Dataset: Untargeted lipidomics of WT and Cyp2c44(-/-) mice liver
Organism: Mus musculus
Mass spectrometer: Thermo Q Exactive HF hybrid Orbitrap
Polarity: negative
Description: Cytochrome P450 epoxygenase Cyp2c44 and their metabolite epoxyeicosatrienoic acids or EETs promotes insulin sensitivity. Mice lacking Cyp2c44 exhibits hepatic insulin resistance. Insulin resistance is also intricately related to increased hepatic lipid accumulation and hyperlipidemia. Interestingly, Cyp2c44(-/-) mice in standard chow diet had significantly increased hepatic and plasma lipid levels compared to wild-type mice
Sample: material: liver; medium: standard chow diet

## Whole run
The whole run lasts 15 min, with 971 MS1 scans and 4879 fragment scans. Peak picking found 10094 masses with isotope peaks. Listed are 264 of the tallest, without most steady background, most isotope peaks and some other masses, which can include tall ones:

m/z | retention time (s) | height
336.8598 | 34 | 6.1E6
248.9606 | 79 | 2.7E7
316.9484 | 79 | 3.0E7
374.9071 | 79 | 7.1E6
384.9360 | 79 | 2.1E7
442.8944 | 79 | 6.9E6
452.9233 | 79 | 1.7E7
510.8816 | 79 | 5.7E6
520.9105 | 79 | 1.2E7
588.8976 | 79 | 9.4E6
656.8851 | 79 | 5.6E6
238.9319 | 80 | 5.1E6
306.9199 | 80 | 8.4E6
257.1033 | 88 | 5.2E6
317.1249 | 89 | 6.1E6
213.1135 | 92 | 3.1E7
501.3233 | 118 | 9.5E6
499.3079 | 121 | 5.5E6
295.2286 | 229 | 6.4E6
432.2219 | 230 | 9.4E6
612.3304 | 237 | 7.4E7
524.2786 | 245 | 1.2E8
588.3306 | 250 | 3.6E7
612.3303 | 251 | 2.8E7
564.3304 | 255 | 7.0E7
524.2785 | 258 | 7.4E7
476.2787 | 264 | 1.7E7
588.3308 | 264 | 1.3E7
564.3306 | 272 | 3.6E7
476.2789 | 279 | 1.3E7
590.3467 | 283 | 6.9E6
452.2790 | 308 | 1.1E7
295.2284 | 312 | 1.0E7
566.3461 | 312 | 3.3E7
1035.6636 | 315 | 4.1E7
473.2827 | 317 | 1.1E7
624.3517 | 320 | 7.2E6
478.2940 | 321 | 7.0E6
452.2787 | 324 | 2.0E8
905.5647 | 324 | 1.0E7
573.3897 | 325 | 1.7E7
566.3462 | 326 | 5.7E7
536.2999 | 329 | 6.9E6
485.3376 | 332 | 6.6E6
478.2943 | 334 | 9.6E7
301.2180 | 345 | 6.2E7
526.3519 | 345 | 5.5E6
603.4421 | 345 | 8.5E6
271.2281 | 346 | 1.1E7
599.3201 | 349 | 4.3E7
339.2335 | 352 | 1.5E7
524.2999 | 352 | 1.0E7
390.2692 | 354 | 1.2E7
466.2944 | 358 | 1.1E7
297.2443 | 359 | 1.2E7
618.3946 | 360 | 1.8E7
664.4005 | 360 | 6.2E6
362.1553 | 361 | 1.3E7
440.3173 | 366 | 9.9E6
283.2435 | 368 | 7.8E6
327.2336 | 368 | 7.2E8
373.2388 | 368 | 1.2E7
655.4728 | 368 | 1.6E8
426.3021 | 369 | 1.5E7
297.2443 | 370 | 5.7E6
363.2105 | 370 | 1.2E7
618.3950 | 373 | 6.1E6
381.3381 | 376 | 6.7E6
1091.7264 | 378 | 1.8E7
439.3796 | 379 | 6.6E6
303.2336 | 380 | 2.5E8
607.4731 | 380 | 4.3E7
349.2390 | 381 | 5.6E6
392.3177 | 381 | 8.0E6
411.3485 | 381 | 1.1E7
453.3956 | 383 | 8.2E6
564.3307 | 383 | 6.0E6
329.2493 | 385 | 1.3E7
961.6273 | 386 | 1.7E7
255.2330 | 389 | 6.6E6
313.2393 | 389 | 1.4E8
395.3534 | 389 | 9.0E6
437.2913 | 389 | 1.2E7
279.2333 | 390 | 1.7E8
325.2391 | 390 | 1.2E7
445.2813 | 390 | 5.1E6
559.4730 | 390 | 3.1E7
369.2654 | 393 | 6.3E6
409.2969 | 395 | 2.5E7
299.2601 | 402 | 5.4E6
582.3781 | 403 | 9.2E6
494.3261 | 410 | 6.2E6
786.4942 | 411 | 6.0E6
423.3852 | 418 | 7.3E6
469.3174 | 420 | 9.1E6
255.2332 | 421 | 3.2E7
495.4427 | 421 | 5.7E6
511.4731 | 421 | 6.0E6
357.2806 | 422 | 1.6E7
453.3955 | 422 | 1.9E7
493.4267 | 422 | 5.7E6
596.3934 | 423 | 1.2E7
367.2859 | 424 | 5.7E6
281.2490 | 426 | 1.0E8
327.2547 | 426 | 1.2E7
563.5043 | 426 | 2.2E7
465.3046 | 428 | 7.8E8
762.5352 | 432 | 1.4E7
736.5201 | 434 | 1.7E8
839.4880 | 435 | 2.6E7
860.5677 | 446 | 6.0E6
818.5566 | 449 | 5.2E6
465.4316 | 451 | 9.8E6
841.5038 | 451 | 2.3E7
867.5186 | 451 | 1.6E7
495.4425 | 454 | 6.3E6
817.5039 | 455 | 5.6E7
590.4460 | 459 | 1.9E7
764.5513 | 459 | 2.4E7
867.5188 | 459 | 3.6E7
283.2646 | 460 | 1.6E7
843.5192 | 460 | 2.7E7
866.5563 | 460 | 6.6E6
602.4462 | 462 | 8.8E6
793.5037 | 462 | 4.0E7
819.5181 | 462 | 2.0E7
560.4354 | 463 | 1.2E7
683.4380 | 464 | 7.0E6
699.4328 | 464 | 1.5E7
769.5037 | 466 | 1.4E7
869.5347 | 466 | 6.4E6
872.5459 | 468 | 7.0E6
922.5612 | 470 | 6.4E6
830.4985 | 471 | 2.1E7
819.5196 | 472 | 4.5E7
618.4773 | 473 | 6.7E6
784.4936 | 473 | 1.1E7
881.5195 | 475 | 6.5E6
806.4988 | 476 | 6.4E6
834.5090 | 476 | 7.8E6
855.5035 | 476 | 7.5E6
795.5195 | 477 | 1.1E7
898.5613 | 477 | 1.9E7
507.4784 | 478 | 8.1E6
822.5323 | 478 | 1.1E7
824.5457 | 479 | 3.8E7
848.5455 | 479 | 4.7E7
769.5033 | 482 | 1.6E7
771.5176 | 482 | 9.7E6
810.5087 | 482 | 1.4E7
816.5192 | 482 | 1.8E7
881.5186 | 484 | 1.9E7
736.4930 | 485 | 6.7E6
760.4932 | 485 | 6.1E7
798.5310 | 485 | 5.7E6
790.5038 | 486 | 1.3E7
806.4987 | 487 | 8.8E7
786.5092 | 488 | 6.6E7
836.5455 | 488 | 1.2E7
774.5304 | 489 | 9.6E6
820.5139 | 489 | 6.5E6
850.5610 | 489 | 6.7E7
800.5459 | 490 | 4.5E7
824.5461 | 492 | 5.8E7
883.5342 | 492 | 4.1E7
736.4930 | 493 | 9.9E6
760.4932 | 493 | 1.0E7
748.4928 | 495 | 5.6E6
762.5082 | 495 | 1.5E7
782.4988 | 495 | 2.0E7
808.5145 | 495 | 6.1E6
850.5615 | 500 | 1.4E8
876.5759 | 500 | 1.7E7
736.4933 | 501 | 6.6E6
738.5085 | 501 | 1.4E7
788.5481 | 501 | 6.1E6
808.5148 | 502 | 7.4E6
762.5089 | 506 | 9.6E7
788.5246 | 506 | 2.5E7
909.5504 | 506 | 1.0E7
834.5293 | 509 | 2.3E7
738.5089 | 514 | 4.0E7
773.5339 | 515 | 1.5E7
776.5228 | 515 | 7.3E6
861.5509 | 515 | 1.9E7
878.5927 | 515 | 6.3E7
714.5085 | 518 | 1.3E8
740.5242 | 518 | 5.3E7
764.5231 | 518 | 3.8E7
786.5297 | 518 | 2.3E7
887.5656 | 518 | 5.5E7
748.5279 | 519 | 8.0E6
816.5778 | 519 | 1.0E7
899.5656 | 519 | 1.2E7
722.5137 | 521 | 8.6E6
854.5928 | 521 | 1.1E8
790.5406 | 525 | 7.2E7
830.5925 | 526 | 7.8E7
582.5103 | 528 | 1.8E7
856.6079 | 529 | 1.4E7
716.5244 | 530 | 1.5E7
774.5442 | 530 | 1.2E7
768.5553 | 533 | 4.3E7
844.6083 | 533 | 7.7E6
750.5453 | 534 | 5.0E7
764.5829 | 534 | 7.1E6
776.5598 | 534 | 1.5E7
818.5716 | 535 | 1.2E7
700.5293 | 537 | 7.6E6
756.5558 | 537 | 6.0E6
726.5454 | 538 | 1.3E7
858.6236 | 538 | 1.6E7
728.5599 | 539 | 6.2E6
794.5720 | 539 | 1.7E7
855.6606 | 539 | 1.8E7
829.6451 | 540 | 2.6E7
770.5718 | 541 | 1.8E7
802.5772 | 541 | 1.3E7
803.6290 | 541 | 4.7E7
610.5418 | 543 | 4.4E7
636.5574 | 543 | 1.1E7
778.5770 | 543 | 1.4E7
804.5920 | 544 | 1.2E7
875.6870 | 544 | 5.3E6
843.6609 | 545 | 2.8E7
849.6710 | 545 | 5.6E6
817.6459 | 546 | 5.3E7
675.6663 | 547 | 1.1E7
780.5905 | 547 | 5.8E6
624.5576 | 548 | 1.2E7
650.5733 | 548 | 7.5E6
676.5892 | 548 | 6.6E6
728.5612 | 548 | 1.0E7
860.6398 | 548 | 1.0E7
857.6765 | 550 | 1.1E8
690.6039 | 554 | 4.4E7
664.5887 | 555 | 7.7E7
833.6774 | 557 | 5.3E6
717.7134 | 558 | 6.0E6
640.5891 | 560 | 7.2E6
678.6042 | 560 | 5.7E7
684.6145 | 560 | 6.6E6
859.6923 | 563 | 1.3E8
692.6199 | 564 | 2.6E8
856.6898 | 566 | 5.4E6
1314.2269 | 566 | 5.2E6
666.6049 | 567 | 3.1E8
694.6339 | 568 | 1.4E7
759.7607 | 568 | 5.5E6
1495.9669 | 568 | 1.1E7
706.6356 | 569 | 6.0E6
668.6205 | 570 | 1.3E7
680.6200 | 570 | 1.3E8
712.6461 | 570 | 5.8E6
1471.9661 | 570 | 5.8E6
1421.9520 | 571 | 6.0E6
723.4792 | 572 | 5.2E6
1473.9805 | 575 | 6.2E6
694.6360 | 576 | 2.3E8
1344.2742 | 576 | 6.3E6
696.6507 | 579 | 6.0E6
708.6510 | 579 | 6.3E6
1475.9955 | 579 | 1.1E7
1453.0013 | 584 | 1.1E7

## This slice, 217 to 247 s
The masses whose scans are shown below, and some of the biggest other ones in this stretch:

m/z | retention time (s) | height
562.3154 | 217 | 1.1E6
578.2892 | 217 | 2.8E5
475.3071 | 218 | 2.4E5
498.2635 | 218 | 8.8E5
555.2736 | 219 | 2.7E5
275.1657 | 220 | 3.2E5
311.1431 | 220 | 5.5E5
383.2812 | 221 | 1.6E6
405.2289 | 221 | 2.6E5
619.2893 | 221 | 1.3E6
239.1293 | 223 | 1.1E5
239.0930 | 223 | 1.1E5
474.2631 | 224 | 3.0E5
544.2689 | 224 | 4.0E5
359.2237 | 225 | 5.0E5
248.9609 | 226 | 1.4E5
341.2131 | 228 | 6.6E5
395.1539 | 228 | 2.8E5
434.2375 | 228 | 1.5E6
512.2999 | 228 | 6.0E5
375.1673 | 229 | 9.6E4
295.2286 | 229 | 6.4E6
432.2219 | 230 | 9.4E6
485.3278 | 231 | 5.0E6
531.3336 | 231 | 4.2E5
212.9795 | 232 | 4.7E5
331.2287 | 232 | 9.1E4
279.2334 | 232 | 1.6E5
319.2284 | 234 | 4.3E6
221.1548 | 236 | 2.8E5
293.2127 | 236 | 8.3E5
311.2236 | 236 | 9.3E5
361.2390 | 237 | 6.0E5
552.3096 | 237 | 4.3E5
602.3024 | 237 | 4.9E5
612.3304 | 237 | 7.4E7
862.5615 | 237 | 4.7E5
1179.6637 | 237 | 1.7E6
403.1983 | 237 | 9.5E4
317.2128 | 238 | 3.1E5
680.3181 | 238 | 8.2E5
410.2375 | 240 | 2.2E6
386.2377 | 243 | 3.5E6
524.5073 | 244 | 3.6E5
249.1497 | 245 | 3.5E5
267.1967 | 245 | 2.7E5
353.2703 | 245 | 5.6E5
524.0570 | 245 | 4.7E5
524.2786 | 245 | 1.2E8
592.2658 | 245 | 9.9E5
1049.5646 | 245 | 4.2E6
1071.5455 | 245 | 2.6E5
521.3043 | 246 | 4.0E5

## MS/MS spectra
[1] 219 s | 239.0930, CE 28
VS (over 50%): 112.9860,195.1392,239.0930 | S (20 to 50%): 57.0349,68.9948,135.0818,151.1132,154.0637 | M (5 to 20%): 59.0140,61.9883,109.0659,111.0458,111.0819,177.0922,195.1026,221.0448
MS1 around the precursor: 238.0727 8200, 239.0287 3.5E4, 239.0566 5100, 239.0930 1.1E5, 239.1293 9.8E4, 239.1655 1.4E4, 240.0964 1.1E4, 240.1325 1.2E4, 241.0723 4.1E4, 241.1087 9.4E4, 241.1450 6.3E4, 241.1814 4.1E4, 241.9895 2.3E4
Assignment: The ion is C12H15O5-. A better scan would help confirm this. The spectrum may be mixed.

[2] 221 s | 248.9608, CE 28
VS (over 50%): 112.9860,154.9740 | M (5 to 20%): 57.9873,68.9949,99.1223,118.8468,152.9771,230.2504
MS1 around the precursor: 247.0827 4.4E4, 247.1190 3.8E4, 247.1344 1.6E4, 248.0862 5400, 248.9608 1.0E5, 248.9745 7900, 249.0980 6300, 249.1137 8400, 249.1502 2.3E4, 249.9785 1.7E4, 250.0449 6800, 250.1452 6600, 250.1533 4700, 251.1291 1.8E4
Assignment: Reads as inorganic or metal-containing ion. Estimated probability 0.80.

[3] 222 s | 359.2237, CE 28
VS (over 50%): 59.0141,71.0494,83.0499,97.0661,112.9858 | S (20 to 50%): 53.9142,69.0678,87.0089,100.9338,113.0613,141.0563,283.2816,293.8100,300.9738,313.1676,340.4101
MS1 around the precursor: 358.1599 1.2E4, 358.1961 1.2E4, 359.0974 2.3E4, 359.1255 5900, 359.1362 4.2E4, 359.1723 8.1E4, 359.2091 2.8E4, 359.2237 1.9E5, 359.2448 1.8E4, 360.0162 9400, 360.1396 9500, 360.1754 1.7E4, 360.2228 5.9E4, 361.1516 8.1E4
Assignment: Small ions: 141.0563 C7H9O3-, 113.0613 C6H9O2-, 97.0661 C6H9O-, 87.0089 C3H3O3-, 59.0141 C2H3O2-. The spectrum may be mixed.

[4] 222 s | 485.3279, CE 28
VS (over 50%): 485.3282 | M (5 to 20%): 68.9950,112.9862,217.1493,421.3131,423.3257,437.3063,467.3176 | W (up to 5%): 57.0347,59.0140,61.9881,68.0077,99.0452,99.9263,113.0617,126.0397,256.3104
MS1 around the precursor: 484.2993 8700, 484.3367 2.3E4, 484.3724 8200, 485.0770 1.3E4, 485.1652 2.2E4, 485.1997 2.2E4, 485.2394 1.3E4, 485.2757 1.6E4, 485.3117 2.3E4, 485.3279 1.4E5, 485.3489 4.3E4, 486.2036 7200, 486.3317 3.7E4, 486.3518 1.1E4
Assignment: The ion is C30H45O5-. The spectrum may be mixed.

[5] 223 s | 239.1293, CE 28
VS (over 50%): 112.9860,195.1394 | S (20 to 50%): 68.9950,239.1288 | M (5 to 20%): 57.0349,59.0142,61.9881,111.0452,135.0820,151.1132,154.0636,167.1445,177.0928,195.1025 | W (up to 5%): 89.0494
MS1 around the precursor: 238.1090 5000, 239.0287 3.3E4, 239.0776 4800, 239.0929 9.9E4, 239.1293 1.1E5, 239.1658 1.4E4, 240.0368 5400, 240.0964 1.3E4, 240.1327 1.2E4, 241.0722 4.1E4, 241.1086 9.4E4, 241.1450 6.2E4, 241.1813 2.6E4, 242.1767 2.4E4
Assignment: Ion formula probably C13H19O4-. Estimated probability 0.75. The spectrum may be mixed.
Assigned peaks:
  239.1288 C13H19O4- precursor
  195.1394 C12H19O2- (loss of CO2)
  195.1025 C11H15O3- (loss of C2H4O)
  177.0928 C11H13O2- (loss of C2H6O2)
  167.1445 C11H19O- (loss of C2O3)
  154.0636 C8H10O3-•
  151.1132 C10H15O- (loss of C3H4O3)
  135.0820 C9H11O-
  111.0452 C6H7O2-
  59.0142 C2H3O2-
  57.0349 C3H5O-

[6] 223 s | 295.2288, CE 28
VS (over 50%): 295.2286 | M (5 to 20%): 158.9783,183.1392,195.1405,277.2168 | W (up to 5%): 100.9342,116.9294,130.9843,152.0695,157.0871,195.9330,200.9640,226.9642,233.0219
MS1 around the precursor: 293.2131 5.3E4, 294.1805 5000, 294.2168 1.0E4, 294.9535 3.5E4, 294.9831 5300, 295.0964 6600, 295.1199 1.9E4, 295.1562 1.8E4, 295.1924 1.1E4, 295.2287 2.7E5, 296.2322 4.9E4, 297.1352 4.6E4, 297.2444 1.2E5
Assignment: The ion is C18H31O3-. A better scan would help confirm this.

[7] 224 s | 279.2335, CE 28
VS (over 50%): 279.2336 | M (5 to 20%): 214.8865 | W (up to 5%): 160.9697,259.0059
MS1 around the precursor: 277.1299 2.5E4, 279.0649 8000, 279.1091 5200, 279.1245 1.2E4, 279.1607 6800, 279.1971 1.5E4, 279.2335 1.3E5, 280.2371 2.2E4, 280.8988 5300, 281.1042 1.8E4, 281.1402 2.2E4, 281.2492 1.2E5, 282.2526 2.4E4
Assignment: Ion formula probably C18H31O2-.

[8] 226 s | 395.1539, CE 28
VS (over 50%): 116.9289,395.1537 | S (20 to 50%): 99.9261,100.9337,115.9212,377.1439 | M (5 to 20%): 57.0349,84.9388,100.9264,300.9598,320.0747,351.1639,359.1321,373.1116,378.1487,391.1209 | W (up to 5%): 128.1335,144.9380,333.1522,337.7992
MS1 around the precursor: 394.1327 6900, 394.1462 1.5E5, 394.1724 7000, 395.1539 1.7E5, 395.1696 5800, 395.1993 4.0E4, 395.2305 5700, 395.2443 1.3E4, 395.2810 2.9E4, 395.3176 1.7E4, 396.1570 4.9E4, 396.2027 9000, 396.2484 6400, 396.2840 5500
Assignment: Mass differences fit H2O to 377.1439, 2 H2O to 359.1321, CO2 to 351.1639. Small ions: 57.0349 C3H5O-.

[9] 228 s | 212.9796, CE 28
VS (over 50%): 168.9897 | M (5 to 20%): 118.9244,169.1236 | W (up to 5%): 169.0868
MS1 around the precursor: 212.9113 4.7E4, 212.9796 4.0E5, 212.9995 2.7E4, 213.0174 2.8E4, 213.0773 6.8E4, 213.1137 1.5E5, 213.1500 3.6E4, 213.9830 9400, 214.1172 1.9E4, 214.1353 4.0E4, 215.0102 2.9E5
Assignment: [M-H]- of C4HF7O2; probably PFBA, O=C(O)C(F)(F)C(F)(F)C(F)(F)F or a near isomer. Estimated probability 0.85. Likely class: Alkyl halides.
Structure candidates for C4HF7O2 [M-H]-, most likely first:
  PFBA, O=C(O)C(F)(F)C(F)(F)C(F)(F)F (0.49)
  something else (0.51)
Assigned peaks:
  168.9897 C3F7- (loss of CO2)

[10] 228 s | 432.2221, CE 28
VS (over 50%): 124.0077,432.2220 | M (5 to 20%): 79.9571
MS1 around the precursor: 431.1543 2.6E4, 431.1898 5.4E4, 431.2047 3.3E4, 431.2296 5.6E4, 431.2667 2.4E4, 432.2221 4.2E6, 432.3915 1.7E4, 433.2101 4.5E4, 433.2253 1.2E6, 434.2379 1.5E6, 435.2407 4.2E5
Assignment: Candidate ion formulas, none certain: C24H34NO4S-, score 0.74. The first would be C24H35NO4S as [M-H]-.

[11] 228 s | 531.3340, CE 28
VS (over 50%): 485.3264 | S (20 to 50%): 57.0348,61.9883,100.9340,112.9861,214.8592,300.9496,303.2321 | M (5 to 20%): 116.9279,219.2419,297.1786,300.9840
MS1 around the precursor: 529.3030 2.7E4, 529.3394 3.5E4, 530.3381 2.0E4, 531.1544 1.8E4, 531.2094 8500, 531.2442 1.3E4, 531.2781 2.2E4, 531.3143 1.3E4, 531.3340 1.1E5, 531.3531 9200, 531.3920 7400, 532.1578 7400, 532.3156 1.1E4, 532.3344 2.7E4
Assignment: The ion is C31H47O7-. Some main peaks are unassigned, so the spectrum may be mixed.

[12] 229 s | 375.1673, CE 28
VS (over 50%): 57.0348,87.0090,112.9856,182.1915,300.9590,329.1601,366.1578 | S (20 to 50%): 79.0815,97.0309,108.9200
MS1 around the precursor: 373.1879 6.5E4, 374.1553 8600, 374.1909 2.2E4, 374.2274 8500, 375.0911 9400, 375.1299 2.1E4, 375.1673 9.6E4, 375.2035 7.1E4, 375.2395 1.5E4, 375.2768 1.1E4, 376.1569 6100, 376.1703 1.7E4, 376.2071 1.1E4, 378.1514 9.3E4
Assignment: Ion formula probably C17H27O9-. The spectrum may be mixed.

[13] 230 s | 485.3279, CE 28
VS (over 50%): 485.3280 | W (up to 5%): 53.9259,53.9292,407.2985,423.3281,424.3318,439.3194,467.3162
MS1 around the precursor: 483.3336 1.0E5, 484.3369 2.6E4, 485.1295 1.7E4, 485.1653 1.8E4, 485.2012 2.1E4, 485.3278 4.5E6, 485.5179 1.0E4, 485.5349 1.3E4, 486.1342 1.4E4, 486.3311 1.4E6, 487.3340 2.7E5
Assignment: Ion formula probably C30H45O5-.

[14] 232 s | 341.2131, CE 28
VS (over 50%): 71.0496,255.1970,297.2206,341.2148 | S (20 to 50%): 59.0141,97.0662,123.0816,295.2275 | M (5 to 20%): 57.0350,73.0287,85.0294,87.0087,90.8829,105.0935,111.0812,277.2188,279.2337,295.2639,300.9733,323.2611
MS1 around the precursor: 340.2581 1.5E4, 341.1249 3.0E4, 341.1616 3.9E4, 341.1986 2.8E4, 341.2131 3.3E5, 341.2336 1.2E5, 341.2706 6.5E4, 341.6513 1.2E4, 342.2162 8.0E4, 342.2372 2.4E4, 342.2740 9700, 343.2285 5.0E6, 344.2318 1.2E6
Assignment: The ion is C22H29O3-. A better scan would help confirm this.

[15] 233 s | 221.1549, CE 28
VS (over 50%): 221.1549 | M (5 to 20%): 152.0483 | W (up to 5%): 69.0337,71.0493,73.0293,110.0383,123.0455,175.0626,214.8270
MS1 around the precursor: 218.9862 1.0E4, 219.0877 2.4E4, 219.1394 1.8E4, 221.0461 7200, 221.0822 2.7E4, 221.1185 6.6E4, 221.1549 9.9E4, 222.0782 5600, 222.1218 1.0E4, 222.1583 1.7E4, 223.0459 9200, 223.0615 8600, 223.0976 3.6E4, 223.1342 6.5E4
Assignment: Ion formula probably C14H21O2-. A better scan would help confirm this. The spectrum may be mixed.

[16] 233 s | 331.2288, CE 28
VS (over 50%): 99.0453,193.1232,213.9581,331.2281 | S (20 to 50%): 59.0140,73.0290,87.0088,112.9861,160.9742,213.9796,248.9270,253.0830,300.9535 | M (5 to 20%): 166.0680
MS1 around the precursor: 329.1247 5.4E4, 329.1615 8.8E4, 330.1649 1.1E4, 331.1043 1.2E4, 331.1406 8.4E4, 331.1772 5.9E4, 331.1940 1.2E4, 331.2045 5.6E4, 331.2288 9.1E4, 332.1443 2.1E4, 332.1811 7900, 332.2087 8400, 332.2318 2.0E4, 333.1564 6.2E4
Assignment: The ion is C21H31O3-. A better scan would help confirm this. The spectrum may be mixed.

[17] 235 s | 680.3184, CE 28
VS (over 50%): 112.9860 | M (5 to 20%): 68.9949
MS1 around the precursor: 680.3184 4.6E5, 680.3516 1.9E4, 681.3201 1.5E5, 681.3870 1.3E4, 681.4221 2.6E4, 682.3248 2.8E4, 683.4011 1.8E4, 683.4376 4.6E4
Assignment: Ion formula probably C32H52NNaO11P-. This ion alone may not settle the call. Estimated probability 0.69.
Assigned peaks:
  112.9860 C2H2NaO4-

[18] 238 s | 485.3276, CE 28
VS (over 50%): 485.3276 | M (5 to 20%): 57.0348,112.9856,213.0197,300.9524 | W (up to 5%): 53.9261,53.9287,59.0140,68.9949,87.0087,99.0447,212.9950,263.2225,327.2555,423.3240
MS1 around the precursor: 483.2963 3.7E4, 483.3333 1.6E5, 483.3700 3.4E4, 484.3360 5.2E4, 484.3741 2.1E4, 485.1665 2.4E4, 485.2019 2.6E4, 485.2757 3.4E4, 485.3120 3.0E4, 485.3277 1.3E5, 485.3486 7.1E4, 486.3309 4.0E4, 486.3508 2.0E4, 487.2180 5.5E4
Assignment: Ion formula probably C30H45O5-. Estimated probability 0.79. The spectrum may be mixed.
Assigned peaks:
  485.3276 C30H45O5- precursor
  327.2555 C19H35O4-
  263.2225 C14H31O4-
  99.0447 C5H7O2-
  87.0087 C3H3O3-
  59.0140 C2H3O2-
  57.0348 C3H5O-

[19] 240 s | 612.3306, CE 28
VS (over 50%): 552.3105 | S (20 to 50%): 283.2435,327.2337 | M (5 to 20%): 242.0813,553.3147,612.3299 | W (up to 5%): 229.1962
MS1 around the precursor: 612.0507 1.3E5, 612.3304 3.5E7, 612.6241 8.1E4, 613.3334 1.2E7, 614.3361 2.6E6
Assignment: LPC 22:6, C30H50NO7P, [M+HCOO]-; lysophosphatidylcholine by its class-specific fragments. The chain is known only by its carbons and double bonds.
Assigned peaks:
  612.3299 C31H51NO9P- precursor
  552.3105 C29H47NO7P- (loss of C2H4O2)
  327.2337 C22H31O2-
  283.2435 C21H31-
  242.0813 C7H17NO6P-
  229.1962 C17H25-

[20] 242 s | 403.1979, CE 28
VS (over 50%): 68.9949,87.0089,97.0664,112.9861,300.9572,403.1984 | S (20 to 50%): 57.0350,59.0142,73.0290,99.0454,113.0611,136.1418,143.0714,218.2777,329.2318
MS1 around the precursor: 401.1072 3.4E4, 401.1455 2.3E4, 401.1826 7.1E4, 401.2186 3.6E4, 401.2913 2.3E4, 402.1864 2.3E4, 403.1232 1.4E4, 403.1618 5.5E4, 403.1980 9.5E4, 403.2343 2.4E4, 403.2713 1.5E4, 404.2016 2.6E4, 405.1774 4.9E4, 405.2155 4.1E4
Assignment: Ion formula probably C19H31O9-. The call may need more than this one scan. Estimated probability 0.77. The spectrum may be mixed.
Assigned peaks:
  403.1984 C19H31O9- precursor
  143.0714 C7H11O3-
  113.0611 C6H9O2-
  99.0454 C5H7O2-
  97.0664 C6H9O-
  87.0089 C3H3O3-
  73.0290 C3H5O2-
  59.0142 C2H3O2-
  57.0350 C3H5O-

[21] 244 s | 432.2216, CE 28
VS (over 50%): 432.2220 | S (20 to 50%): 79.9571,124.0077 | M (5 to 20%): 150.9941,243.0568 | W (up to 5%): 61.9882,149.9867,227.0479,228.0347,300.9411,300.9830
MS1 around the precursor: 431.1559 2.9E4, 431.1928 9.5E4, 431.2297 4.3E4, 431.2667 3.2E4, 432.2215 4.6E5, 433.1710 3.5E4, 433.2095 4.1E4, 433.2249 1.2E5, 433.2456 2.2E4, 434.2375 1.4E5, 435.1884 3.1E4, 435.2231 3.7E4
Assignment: Ion formula probably C22H35NNaO4S-. This ion alone may not settle the call. Estimated probability 0.59.
Assigned peaks:
  432.2220 C22H35NNaO4S- precursor
  243.0568 C10H13NO4S-•
  228.0347 C9H10NO4S-
  149.9867 C3H4NO4S-
  124.0077 C2H6NO3S-

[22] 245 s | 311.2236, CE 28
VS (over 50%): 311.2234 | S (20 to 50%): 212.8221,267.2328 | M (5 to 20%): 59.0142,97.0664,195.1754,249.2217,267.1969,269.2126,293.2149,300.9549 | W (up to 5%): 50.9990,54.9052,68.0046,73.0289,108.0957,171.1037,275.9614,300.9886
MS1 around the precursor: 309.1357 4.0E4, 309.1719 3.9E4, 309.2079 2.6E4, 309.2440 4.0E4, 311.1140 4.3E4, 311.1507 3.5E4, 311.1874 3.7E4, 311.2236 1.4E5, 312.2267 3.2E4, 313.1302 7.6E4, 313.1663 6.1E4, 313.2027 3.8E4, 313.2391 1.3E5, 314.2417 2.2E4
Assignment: Ion C18H31O4-, likely [M-H]- of C18H32O4; structure open.

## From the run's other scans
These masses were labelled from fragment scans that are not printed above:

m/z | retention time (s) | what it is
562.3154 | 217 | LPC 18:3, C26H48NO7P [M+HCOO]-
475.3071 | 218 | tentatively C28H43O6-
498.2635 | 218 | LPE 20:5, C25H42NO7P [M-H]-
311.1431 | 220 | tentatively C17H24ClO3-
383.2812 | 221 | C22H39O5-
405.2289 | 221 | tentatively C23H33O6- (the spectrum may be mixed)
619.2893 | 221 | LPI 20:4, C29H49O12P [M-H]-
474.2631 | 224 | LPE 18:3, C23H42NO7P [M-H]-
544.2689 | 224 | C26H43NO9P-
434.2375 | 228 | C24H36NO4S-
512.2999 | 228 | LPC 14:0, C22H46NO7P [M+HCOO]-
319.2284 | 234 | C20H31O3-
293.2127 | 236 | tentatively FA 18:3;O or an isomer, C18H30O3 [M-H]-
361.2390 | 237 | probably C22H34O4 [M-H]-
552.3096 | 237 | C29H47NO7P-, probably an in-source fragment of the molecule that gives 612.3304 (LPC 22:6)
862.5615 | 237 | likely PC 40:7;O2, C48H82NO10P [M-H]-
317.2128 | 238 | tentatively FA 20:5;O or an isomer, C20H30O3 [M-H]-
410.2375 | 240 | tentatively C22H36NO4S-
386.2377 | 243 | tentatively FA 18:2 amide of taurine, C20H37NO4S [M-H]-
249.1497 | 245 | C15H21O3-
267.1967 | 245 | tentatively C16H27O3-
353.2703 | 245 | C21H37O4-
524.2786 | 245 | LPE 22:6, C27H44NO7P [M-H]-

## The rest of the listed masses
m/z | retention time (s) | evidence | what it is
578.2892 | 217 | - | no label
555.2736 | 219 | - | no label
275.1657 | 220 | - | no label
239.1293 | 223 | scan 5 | tentatively C13H19O4- (the spectrum may be mixed)
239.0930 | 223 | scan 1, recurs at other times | probably C12H15O5- (the spectrum may be mixed) (perhaps background, or a peak's tail)
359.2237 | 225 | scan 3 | no label
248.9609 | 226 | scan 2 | probably an inorganic or metal-containing ion
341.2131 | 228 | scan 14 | probably C22H29O3-
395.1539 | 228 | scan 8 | no label
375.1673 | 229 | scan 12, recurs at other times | tentatively C17H27O9- (the spectrum may be mixed) (perhaps background, or a peak's tail)
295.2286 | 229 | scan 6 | probably C18H31O3-
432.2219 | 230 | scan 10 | no label
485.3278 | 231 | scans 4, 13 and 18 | probably C30H45O5- (the spectrum may be mixed)
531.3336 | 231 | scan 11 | probably C31H47O7- (the spectrum may be mixed)
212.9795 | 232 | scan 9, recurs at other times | likely PFBA or an isomer, C4HF7O2 [M-H]-, usually a lab contaminant (perhaps background, or a peak's tail)
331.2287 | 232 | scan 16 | probably C21H31O3- (the spectrum may be mixed)
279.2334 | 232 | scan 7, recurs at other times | tentatively C18H31O2- (perhaps background, or a peak's tail)
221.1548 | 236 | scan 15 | tentatively C14H21O2- (the spectrum may be mixed)
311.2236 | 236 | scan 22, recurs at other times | probably C18H32O4 [M-H]- (perhaps background, or a peak's tail)
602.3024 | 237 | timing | probably [M+Cl]- of the molecule that gives 612.3304 (LPC 22:6)
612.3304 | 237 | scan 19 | LPC 22:6, C30H50NO7P [M+HCOO]-
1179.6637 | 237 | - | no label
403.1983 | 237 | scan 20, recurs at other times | tentatively C19H31O9- (the spectrum may be mixed) (perhaps background, or a peak's tail)
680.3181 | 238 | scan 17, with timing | probably [M+HCOO+HCOONa]- of the molecule that gives 612.3304 (LPC 22:6)
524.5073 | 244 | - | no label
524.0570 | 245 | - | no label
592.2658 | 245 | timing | probably [M-H+HCOONa]- of the molecule that gives 524.2786 (LPE 22:6)
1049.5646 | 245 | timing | probably [2M-H]- of the molecule that gives 524.2786 (LPE 22:6)
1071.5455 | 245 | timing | probably [2M+Na-2H]- of the molecule that gives 524.2786 (LPE 22:6)
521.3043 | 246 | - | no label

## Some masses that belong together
- At 237 s, 4 masses probably come from one molecule, LPC 22:6 (C30H50NO7P): 612.3304 [M+HCOO]-, 602.3024 [M+Cl]-, 680.3181 [M+HCOO+HCOONa]- and 552.3096 fragment.
- At 245 s, 4 masses probably come from one molecule, LPE 22:6 (C27H44NO7P): 524.2786 [M-H]-, 592.2658 [M-H+HCOONa]-, 1049.5646 [2M-H]- and 1071.5455 [2M+Na-2H]-.